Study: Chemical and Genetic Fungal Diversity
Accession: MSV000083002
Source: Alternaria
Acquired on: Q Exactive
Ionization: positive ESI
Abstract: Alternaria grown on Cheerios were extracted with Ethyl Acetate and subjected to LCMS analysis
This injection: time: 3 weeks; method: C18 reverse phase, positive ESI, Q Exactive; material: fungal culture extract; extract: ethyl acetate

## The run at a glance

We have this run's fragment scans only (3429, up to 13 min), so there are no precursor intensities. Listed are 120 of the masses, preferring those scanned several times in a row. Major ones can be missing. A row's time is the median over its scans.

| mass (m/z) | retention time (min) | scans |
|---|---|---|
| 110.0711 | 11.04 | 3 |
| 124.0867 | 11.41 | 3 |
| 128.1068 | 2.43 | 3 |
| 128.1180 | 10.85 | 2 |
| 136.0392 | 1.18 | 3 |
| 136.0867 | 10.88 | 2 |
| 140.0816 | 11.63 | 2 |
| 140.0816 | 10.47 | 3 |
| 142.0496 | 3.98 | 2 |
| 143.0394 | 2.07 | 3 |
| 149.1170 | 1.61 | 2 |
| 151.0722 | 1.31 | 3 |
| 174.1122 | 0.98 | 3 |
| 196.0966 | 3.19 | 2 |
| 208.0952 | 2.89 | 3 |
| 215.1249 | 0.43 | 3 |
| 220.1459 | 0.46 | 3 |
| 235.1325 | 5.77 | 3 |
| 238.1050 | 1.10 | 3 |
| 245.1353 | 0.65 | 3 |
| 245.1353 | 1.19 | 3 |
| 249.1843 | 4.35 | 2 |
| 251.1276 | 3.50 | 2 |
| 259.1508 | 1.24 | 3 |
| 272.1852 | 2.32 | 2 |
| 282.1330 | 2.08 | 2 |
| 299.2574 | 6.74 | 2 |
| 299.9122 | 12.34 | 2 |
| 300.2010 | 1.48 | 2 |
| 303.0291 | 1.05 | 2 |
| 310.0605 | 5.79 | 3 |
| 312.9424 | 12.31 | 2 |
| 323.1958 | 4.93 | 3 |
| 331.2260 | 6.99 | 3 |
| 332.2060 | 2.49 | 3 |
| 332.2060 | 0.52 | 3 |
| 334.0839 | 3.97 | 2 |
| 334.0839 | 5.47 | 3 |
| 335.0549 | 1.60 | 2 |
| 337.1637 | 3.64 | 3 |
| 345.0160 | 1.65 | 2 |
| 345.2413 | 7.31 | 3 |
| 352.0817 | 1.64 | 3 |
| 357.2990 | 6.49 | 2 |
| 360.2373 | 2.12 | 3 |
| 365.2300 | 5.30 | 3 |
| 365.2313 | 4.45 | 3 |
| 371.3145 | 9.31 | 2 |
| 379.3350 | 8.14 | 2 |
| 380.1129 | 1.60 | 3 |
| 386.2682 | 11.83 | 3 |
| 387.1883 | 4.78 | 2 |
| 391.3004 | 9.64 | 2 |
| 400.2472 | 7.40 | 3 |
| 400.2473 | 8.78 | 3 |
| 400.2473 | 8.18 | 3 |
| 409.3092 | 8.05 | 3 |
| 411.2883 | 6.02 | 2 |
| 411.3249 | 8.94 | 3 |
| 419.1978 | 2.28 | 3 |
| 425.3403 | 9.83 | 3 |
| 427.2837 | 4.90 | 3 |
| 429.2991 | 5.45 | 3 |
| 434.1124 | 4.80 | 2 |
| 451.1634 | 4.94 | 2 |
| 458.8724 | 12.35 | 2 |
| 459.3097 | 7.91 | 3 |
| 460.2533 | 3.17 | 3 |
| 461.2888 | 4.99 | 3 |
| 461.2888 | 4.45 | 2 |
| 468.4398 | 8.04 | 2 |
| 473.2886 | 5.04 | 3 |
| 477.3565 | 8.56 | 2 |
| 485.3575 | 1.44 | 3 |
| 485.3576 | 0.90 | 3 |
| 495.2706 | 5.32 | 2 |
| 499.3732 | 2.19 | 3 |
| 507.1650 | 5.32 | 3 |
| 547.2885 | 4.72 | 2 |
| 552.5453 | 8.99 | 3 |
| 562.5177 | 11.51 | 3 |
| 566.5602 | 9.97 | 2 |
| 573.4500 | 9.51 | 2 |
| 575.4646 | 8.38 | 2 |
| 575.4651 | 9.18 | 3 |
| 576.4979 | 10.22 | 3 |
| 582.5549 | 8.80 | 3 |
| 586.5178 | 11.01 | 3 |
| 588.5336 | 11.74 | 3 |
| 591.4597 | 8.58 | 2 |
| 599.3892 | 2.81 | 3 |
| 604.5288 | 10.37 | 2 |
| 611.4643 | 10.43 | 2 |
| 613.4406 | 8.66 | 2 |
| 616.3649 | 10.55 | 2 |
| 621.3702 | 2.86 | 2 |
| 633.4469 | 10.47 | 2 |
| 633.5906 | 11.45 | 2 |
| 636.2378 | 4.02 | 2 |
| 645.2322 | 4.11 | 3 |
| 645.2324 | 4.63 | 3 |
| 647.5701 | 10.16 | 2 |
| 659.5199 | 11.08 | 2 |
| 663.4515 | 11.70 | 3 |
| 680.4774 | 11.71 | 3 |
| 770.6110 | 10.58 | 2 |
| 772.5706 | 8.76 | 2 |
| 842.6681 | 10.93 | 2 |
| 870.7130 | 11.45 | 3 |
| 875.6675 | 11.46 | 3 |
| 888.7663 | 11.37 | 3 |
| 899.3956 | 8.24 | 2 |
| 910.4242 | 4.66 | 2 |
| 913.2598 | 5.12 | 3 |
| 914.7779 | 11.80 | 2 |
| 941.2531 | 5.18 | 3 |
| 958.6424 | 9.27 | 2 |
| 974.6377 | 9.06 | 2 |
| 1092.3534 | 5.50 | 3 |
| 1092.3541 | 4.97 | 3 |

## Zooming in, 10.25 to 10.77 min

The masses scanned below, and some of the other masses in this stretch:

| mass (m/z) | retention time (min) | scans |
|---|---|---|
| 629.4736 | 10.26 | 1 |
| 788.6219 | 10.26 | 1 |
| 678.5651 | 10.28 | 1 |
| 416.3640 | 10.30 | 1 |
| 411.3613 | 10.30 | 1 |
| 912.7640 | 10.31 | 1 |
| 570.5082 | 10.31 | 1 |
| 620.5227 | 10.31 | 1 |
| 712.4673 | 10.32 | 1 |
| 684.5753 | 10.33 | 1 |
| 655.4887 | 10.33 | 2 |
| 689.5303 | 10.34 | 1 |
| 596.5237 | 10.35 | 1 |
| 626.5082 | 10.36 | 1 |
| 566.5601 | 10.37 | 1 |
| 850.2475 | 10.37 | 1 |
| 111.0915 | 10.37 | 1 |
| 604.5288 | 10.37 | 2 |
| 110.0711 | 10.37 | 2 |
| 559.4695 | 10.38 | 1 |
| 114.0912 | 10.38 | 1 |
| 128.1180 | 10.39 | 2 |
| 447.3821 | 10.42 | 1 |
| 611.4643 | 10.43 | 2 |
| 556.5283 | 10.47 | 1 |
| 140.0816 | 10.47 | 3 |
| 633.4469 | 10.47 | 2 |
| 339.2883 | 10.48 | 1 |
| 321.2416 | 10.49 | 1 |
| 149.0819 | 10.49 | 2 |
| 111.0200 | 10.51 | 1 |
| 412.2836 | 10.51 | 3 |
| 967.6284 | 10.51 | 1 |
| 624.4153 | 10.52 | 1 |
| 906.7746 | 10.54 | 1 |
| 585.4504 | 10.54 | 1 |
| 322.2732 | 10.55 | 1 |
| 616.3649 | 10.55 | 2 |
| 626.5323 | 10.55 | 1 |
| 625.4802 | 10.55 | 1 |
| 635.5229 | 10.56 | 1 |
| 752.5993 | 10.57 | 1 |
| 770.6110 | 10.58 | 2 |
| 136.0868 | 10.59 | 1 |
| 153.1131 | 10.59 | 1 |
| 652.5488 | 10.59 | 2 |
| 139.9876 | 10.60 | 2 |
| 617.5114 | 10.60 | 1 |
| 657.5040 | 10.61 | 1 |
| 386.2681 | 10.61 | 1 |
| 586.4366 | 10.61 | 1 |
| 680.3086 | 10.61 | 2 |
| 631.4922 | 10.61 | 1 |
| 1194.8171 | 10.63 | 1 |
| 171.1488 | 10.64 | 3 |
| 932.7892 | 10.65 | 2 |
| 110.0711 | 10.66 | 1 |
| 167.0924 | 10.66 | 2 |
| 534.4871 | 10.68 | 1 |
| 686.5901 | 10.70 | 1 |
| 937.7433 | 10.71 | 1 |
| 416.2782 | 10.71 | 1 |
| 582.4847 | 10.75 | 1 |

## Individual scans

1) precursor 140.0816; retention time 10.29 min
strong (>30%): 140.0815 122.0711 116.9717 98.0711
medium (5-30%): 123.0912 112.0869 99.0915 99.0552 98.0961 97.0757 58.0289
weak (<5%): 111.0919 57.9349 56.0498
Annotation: C6H10N3O+; most likely C6H9N3O as [M+H]+. No structure assigned. (p = 0.85).
Peak formulas, by exact mass: m/z 56.0498 C3H6N+ (loss of C3H4N2O) | m/z 58.0289 C2H4NO+ (loss of C4H6N2) | m/z 97.0757 C5H9N2+ (loss of HNCO) | m/z 98.0711 C4H8N3+ (loss of C2H2O) | m/z 99.0552 C4H7N2O+ (loss of C2H3N) | m/z 112.0869 C5H10N3+ (loss of CO) | m/z 122.0711 C6H8N3+ (loss of H2O) | m/z 140.0815 precursor

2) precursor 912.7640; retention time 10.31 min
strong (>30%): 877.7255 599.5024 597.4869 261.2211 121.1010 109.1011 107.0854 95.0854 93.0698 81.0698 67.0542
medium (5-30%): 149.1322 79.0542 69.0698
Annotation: C57H102NO7+; most likely C57H98O7 as [M+NH4]+. No structure assigned. (p = 0.91). Class: Glycerolipids.
Peak formulas, by exact mass: m/z 67.0542 C5H7+ | m/z 69.0698 C5H9+ | m/z 79.0542 C6H7+ | m/z 81.0698 C6H9+ | m/z 93.0698 C7H9+ | m/z 95.0854 C7H11+ | m/z 107.0854 C8H11+ | m/z 109.1011 C8H13+ | m/z 149.1322 C11H17+ | m/z 261.2211 C18H29O+ | m/z 597.4869 C39H65O4+ | m/z 599.5024 C39H67O4+ | m/z 877.7255 C57H97O6+ (loss of H2O + NH3)

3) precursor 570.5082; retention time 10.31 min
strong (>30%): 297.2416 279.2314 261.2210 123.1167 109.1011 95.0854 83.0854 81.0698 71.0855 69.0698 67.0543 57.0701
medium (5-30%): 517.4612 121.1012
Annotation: C34H68NO5+; most likely C34H64O5 as [M+NH4]+. No structure assigned. (p = 0.99). Class: Fatty Acyls.
Peak formulas, by exact mass: m/z 57.0701 C4H9+ | m/z 67.0543 C5H7+ | m/z 69.0698 C5H9+ | m/z 71.0855 C5H11+ | m/z 81.0698 C6H9+ | m/z 83.0854 C6H11+ | m/z 95.0854 C7H11+ | m/z 109.1011 C8H13+ | m/z 123.1167 C9H15+ | m/z 261.2210 C18H29O+ | m/z 279.2314 C18H31O2+ | m/z 297.2416 C18H33O3+ | m/z 517.4612 C34H61O3+ (loss of 2 H2O + NH3)

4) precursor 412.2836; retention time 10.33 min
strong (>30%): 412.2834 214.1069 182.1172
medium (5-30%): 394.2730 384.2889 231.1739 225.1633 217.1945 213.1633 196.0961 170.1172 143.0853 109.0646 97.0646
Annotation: The ion is C26H38NO3+. (p = 0.99). Class: Prenol lipids.
Peak formulas, by exact mass: m/z 97.0646 C6H9O+ | m/z 109.0646 C7H9O+ | m/z 143.0853 C11H11+ | m/z 170.1172 C9H16NO2+ | m/z 182.1172 C10H16NO2+ | m/z 196.0961 C10H14NO3+ | m/z 213.1633 C16H21+ (loss of C10H17NO3) | m/z 217.1945 C16H25+ (loss of C10H13NO3) | m/z 225.1633 C17H21+ (loss of C9H17NO3) | m/z 231.1739 C16H23O+ (loss of C10H15NO2) | m/z 384.2889 C25H38NO2+ (loss of CO) | m/z 394.2730 C26H36NO2+ (loss of H2O) | m/z 412.2834 precursor

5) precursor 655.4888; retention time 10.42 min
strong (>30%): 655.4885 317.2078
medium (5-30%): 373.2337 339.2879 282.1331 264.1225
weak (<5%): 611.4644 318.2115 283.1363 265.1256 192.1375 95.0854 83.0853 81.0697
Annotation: Best ion formula, uncertain: C39H68NaO6+.
Peak formulas, by exact mass: m/z 81.0697 C6H9+ | m/z 83.0853 C6H11+ | m/z 95.0854 C7H11+ | m/z 317.2078 C18H30NaO3+ | m/z 339.2879 C21H39O3+ | m/z 373.2337 C21H34NaO4+ | m/z 655.4885 precursor

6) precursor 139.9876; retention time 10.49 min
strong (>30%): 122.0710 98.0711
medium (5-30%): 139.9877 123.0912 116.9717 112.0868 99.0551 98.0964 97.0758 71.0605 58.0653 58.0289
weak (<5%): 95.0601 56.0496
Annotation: No confident match or formula.

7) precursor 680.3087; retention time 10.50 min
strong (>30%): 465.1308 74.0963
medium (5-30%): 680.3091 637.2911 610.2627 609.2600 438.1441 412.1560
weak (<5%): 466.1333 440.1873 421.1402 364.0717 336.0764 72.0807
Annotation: Formula candidates: C34H50NO11S+, score 0.15. Small ions: 74.0963 C4H12N+.

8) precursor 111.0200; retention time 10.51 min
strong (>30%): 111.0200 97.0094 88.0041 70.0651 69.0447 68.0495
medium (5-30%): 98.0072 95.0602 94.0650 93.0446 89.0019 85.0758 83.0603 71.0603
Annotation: Unassigned.

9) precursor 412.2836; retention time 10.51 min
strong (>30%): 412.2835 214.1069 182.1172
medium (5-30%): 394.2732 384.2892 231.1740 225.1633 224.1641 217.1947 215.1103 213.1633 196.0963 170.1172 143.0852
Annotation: The ion is C26H38NO3+. (p = 0.99). Class: Prenol lipids.
Peak formulas, by exact mass: m/z 143.0852 C11H11+ | m/z 170.1172 C9H16NO2+ | m/z 182.1172 C10H16NO2+ | m/z 196.0963 C10H14NO3+ | m/z 213.1633 C16H21+ (loss of C10H17NO3) | m/z 217.1947 C16H25+ (loss of C10H13NO3) | m/z 224.1641 C13H22NO2+ (loss of C13H16O) | m/z 225.1633 C17H21+ (loss of C9H17NO3) | m/z 231.1740 C16H23O+ (loss of C10H15NO2) | m/z 384.2892 C25H38NO2+ (loss of CO) | m/z 394.2732 C26H36NO2+ (loss of H2O) | m/z 412.2835 precursor

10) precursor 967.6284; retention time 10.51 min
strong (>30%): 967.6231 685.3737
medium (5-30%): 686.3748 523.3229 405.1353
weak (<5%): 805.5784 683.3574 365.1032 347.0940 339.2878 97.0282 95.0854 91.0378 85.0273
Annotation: Precursor loses C6H10O5 to 805.5784. Small ions: 97.0282 C5H5O2+, 95.0854 C7H11+.

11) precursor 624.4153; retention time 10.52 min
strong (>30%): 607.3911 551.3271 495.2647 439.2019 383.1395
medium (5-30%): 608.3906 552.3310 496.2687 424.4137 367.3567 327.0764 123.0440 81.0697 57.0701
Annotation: Best ion formula, uncertain: C38H59NO4P+. (p = 0.64).
Chance of each structure for C38H55O4P [M+NH4]+: CC(C)(C)c1ccc(OP(=O)(Oc2ccc(C(C)(C)C)cc2C(C)(C)C)Oc2ccc(C(C)(C)C)cc2C(C)(C)C)cc1 (in silico), p=17% | other, p=83%
Peak formulas, by exact mass: m/z 57.0701 C4H9+ | m/z 81.0697 C6H9+ | m/z 327.0764 C18H16O4P+ | m/z 383.1395 C22H24O4P+ | m/z 439.2019 C26H32O4P+ (loss of C12H27N) | m/z 495.2647 C30H40O4P+ (loss of C8H19N) | m/z 551.3271 C34H48O4P+ (loss of C4H11N) | m/z 607.3911 C38H56O4P+ (loss of NH3)

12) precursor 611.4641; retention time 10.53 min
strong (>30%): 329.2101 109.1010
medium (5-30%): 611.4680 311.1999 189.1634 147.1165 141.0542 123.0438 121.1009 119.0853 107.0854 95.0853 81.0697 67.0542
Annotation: Best ion formula, uncertain: C39H63O5+. Another ion of the same compound would help confirm this. (p = 0.69).
Peak formulas, by exact mass: m/z 67.0542 C5H7+ | m/z 81.0697 C6H9+ | m/z 95.0853 C7H11+ | m/z 107.0854 C8H11+ | m/z 109.1010 C8H13+ | m/z 119.0853 C9H11+ | m/z 123.0438 C7H7O2+ | m/z 141.0542 C7H9O3+ | m/z 147.1165 C11H15+ | m/z 189.1634 C14H21+ | m/z 311.1999 C21H27O2+ | m/z 329.2101 C21H29O3+ | m/z 611.4680 precursor

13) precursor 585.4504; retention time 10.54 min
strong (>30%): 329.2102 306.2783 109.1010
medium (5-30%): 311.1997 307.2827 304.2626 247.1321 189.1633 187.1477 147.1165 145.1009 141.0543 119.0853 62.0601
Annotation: C37H61O5+; most likely C37H60O5 as [M+H]+. No structure assigned. (p = 0.76).
Peak formulas, by exact mass: m/z 109.1010 C8H13+ | m/z 119.0853 C9H11+ | m/z 141.0543 C7H9O3+ | m/z 145.1009 C11H13+ | m/z 147.1165 C11H15+ | m/z 187.1477 C14H19+ | m/z 189.1633 C14H21+ | m/z 247.1321 C15H19O3+ | m/z 311.1997 C21H27O2+ | m/z 329.2102 C21H29O3+

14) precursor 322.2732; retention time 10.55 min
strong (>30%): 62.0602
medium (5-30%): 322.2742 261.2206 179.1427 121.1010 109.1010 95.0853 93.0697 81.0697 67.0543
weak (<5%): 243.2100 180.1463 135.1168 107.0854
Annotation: Tentatively the lipid NAE 18:3 (C20H35NO2, [M+H]+). (p = 0.96).
Peak formulas, by exact mass: m/z 62.0602 C2H8NO+ | m/z 67.0543 C5H7+ | m/z 81.0697 C6H9+ | m/z 93.0697 C7H9+ | m/z 95.0853 C7H11+ | m/z 107.0854 C8H11+ | m/z 109.1010 C8H13+ | m/z 179.1427 C12H19O+ (loss of C8H17NO) | m/z 243.2100 C18H27+ | m/z 261.2206 C18H29O+ (loss of C2H7NO) | m/z 322.2742 precursor

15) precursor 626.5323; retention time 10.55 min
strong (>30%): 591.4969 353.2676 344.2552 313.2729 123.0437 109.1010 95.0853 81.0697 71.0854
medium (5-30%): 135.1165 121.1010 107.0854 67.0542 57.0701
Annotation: C37H72NO6+; most likely C37H68O6 as [M+NH4]+. No structure assigned. (p = 0.98). Class: Glycerolipids.
Peak formulas, by exact mass: m/z 57.0701 C4H9+ | m/z 67.0542 C5H7+ | m/z 71.0854 C5H11+ | m/z 81.0697 C6H9+ | m/z 95.0853 C7H11+ | m/z 107.0854 C8H11+ | m/z 109.1010 C8H13+ | m/z 123.0437 C7H7O2+ | m/z 135.1165 C10H15+ | m/z 313.2729 C19H37O3+ | m/z 353.2676 C21H37O4+ | m/z 591.4969 C37H67O5+ (loss of H2O + NH3)

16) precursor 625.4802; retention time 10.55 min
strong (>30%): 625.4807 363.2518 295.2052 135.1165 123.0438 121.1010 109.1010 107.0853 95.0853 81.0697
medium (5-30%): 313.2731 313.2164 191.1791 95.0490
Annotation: The ion is C40H65O5+. This scan alone may not settle the call. (p = 0.91).
Peak formulas, by exact mass: m/z 81.0697 C6H9+ | m/z 95.0490 C6H7O+ | m/z 95.0853 C7H11+ | m/z 107.0853 C8H11+ | m/z 109.1010 C8H13+ | m/z 123.0438 C7H7O2+ | m/z 135.1165 C10H15+ | m/z 191.1791 C14H23+ | m/z 295.2052 C21H27O+ | m/z 313.2164 C21H29O2+ | m/z 313.2731 C19H37O3+ | m/z 363.2518 C22H35O4+ | m/z 625.4807 precursor

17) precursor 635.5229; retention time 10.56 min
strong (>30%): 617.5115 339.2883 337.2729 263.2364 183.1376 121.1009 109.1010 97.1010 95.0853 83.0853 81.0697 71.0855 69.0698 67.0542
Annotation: Best ion formula, uncertain: C39H71O6+.
Peak formulas, by exact mass: m/z 67.0542 C5H7+ | m/z 69.0698 C5H9+ | m/z 71.0855 C5H11+ | m/z 81.0697 C6H9+ | m/z 83.0853 C6H11+ | m/z 95.0853 C7H11+ | m/z 97.1010 C7H13+ | m/z 109.1010 C8H13+ | m/z 183.1376 C11H19O2+ | m/z 263.2364 C18H31O+ | m/z 337.2729 C21H37O3+ | m/z 339.2883 C21H39O3+ | m/z 617.5115 C39H69O5+ (loss of H2O)

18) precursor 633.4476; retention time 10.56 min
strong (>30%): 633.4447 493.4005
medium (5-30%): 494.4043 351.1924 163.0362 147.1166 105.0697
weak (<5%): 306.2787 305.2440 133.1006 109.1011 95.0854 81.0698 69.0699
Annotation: C39H62NaO5+; most likely C39H62O5 as [M+Na]+. No structure assigned. (p = 0.84).
Peak formulas, by exact mass: m/z 69.0699 C5H9+ | m/z 81.0698 C6H9+ | m/z 95.0854 C7H11+ | m/z 105.0697 C8H9+ | m/z 109.1011 C8H13+ | m/z 133.1006 C10H13+ | m/z 147.1166 C11H15+ | m/z 163.0362 C7H8NaO3+ | m/z 305.2440 C18H34NaO2+ | m/z 351.1924 C21H28NaO3+ | m/z 493.4005 C32H54NaO2+ (loss of C7H8O3) | m/z 633.4447 precursor

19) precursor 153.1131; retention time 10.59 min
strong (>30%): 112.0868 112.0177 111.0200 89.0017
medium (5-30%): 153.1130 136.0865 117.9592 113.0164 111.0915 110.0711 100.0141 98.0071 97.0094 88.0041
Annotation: The ion is C7H13N4+. This scan alone may not settle the call. Some main peaks are unassigned, so the spectrum may be mixed.

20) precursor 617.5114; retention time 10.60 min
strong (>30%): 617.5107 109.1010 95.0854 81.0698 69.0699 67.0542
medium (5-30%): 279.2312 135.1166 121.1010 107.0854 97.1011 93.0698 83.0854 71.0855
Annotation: Best ion formula, uncertain: C39H69O5+. (p = 0.70).
Peak formulas, by exact mass: m/z 67.0542 C5H7+ | m/z 69.0699 C5H9+ | m/z 71.0855 C5H11+ | m/z 81.0698 C6H9+ | m/z 83.0854 C6H11+ | m/z 93.0698 C7H9+ | m/z 95.0854 C7H11+ | m/z 97.1011 C7H13+ | m/z 107.0854 C8H11+ | m/z 109.1010 C8H13+ | m/z 135.1166 C10H15+ | m/z 279.2312 C18H31O2+ | m/z 617.5107 precursor

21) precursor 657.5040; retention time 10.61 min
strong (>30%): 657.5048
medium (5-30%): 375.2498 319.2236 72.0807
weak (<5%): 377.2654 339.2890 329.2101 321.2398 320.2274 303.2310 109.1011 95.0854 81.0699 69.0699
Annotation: Best ion formula, uncertain: C39H70NaO6+.
Peak formulas, by exact mass: m/z 69.0699 C5H9+ | m/z 81.0699 C6H9+ | m/z 95.0854 C7H11+ | m/z 109.1011 C8H13+ | m/z 303.2310 C20H31O2+ | m/z 319.2236 C18H32NaO3+ | m/z 321.2398 C18H34NaO3+ | m/z 329.2101 C21H29O3+ | m/z 339.2890 C21H39O3+ | m/z 375.2498 C21H36NaO4+ | m/z 377.2654 C21H38NaO4+ | m/z 657.5048 precursor

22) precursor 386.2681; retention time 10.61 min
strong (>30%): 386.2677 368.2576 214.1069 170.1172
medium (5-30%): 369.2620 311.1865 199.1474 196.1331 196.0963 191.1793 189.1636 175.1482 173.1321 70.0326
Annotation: C24H36NO3+; most likely C24H35NO3 as [M+H]+. No structure assigned. (p = 0.91).
Peak formulas, by exact mass: m/z 170.1172 C9H16NO2+ | m/z 173.1321 C13H17+ | m/z 175.1482 C13H19+ | m/z 189.1636 C14H21+ (loss of C10H15NO3) | m/z 191.1793 C14H23+ (loss of C10H13NO3) | m/z 196.0963 C10H14NO3+ (loss of C14H22) | m/z 196.1331 C11H18NO2+ (loss of C13H18O) | m/z 199.1474 C15H19+ (loss of C9H17NO3) | m/z 368.2576 C24H34NO2+ (loss of H2O) | m/z 386.2677 precursor

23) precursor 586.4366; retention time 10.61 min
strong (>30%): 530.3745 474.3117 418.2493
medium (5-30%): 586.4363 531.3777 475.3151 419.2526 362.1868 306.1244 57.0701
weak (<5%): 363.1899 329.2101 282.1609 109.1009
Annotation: C36H61NO3P+; most likely C36H60NO3P as [M+H]+. No structure assigned. (p = 0.83). Class: Benzene and substituted derivatives.
Chance of each structure for C36H60NO3P [M+H]+: CCCCN(CCCC)P(=O)(Oc1ccc(C(C)(C)C)cc1C(C)(C)C)Oc1ccc(C(C)(C)C)cc1C(C)(C)C (in silico), p=11% | CC(C)(C)c1cc(C(C)(C)C)c(OP(N)(=O)Oc2c(C(C)(C)C)cc(C(C)(C)C)cc2C(C)(C)C)c(C(C)(C)C)c1 (in silico), p=3% | other, p=86%
Peak formulas, by exact mass: m/z 57.0701 C4H9+ | m/z 306.1244 C16H21NO3P+ | m/z 362.1868 C20H29NO3P+ | m/z 418.2493 C24H37NO3P+ (loss of C12H24) | m/z 474.3117 C28H45NO3P+ (loss of C8H16) | m/z 530.3745 C32H53NO3P+ (loss of C4H8) | m/z 586.4363 precursor

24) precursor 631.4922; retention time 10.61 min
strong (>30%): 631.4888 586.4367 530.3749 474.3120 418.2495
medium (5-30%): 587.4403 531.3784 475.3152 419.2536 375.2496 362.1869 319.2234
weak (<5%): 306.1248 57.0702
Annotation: Best ion formula, uncertain: C37H68NaO6+. This scan alone may not settle the call. Some main peaks are unassigned, so the spectrum may be mixed.

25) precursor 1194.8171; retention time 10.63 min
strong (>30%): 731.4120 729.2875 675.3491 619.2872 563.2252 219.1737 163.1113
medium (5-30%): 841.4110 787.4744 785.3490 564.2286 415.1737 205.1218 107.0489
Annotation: Best ion formula, uncertain: C73H112NO12+. (p = 0.69).
Peak formulas, by exact mass: m/z 107.0489 C7H7O+ | m/z 163.1113 C11H15O+ | m/z 205.1218 C13H17O2+ | m/z 219.1737 C15H23O+ | m/z 415.1737 C23H27O7+ | m/z 675.3491 C40H51O9+ | m/z 729.2875 C41H45O12+ | m/z 731.4120 C44H59O9+ | m/z 785.3490 C45H53O12+ | m/z 787.4744 C48H67O9+ | m/z 841.4110 C49H61O12+

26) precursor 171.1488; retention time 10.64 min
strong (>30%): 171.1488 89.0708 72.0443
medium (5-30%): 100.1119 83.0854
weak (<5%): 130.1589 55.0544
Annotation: [M+H]+ of C9H18N2O; best candidate, uncertain: 3-Cyclohexyl-1,1-dimethylurea, CN(C)C(=O)NC1CCCCC1. (p = 0.53).
Chance of each structure for C9H18N2O [M+H]+: 3-Cyclohexyl-1,1-dimethylurea, CN(C)C(=O)NC1CCCCC1, p=53% | other, p=47%
Peak formulas, by exact mass: m/z 72.0443 C3H6NO+ (loss of C6H13N) | m/z 83.0854 C6H11+ (loss of C3H8N2O) | m/z 89.0708 C3H9N2O+ (loss of C6H10) | m/z 100.1119 C6H14N+ (loss of C3H5NO) | m/z 171.1488 precursor

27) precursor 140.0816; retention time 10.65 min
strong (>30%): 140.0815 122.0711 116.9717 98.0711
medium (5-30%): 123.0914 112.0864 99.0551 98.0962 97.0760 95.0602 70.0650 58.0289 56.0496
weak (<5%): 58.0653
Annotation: C6H10N3O+; most likely C6H9N3O as [M+H]+. No structure assigned. (p = 0.85).
Peak formulas, by exact mass: m/z 56.0496 C3H6N+ (loss of C3H4N2O) | m/z 58.0289 C2H4NO+ (loss of C4H6N2) | m/z 58.0653 C3H8N+ (loss of C3H2N2O) | m/z 70.0650 C4H8N+ (loss of C2H2N2O) | m/z 95.0602 C5H7N2+ (loss of CH3NO) | m/z 97.0760 C5H9N2+ (loss of HNCO) | m/z 98.0711 C4H8N3+ (loss of C2H2O) | m/z 99.0551 C4H7N2O+ (loss of C2H3N) | m/z 112.0864 C5H10N3+ (loss of CO) | m/z 122.0711 C6H8N3+ (loss of H2O) | m/z 140.0815 precursor

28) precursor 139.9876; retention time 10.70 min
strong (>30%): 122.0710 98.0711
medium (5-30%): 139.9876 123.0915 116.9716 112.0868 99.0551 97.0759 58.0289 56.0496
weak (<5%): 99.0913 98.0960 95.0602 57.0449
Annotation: Unknown.

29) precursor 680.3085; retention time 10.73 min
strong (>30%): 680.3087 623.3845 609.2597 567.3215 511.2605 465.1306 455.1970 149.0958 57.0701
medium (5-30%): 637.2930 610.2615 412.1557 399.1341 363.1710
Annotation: Formula candidates: C34H50NO11S+, score 0.17. Small ions: 149.0958 C10H13O+, 57.0701 C4H9+.

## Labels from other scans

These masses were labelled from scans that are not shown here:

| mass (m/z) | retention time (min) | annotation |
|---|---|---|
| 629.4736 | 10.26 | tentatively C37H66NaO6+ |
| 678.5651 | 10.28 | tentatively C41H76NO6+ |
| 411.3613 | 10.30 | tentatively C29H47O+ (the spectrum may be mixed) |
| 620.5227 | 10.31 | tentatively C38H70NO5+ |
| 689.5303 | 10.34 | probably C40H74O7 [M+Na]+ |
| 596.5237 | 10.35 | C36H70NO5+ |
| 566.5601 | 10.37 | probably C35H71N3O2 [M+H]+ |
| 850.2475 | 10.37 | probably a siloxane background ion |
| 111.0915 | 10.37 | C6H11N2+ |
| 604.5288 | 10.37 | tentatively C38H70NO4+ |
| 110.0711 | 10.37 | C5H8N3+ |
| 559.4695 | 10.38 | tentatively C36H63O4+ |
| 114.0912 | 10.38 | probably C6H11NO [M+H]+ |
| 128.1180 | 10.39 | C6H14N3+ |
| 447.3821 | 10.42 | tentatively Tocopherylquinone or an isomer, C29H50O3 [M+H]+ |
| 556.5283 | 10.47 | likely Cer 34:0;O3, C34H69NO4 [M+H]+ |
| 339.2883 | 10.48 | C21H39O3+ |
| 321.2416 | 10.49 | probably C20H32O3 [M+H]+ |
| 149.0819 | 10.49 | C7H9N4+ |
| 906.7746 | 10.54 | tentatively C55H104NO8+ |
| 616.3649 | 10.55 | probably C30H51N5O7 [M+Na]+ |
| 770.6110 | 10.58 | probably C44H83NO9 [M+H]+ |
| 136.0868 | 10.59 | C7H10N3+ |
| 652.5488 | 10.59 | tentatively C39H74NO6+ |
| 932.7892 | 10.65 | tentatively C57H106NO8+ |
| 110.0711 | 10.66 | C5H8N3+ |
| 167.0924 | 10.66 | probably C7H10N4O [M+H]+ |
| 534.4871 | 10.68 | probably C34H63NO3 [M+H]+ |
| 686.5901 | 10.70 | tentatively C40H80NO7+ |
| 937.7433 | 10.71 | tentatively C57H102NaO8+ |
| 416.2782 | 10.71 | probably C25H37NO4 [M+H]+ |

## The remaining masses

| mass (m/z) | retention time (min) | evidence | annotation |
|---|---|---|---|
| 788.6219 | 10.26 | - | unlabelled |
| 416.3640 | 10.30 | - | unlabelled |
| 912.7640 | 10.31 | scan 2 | probably C57H98O7 [M+NH4]+ |
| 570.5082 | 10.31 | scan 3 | probably C34H64O5 [M+NH4]+ |
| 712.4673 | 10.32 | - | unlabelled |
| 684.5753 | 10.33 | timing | probably [M+NH4]+ of the molecule that gives 689.5303 (C40H74O7) |
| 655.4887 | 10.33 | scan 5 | tentatively C39H68NaO6+ |
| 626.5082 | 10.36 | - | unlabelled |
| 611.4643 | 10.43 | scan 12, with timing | probably [M+H]+ of the molecule that gives 633.4469 (C39H62O5) |
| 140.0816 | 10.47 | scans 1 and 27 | probably C6H9N3O [M+H]+ |
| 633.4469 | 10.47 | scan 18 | probably C39H62O5 [M+Na]+ |
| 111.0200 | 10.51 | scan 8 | unlabelled |
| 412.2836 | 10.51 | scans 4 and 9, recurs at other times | C26H38NO3+ (perhaps background, or a peak's tail) |
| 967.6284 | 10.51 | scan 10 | unlabelled |
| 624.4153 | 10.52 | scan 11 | tentatively C38H59NO4P+ |
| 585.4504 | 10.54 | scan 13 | probably C37H60O5 [M+H]+ |
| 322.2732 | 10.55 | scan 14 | tentatively NAE 18:3, C20H35NO2 [M+H]+ |
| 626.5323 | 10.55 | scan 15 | probably C37H68O6 [M+NH4]+ |
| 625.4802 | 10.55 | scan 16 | probably C40H65O5+ |
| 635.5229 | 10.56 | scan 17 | tentatively C39H71O6+ |
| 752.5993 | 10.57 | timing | probably [M+H-H2O]+ of the molecule that gives 770.6110 (C44H83NO9) |
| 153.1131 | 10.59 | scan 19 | probably C7H13N4+ (the spectrum may be mixed) |
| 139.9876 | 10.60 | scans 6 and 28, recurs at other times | unlabelled (perhaps background, or a peak's tail) |
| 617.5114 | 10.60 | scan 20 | tentatively C39H69O5+ |
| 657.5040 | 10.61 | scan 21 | tentatively C39H70NaO6+ |
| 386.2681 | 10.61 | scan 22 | probably C24H35NO3 [M+H]+ |
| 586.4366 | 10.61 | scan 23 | probably C36H60NO3P [M+H]+ |
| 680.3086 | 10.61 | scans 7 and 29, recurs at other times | unlabelled (perhaps background, or a peak's tail) |
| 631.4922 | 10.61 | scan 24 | tentatively C37H68NaO6+ (the spectrum may be mixed) |
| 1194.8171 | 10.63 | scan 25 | tentatively C73H112NO12+ |
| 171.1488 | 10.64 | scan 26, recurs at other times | tentatively 3-Cyclohexyl-1,1-dimethylurea, C9H18N2O [M+H]+ (perhaps background, or a peak's tail) |
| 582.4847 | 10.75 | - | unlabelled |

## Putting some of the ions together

- At 10.34 min, 2 masses probably come from one molecule, C40H74O7: 689.5303 [M+Na]+ and 684.5753 [M+NH4]+.
- At 10.47 min, 2 masses probably come from one molecule, C39H62O5: 633.4469 [M+Na]+ and 611.4643 [M+H]+.
- At 10.58 min, 2 masses probably come from one molecule, C44H83NO9: 770.6110 [M+H]+ and 752.5993 [M+H-H2O]+.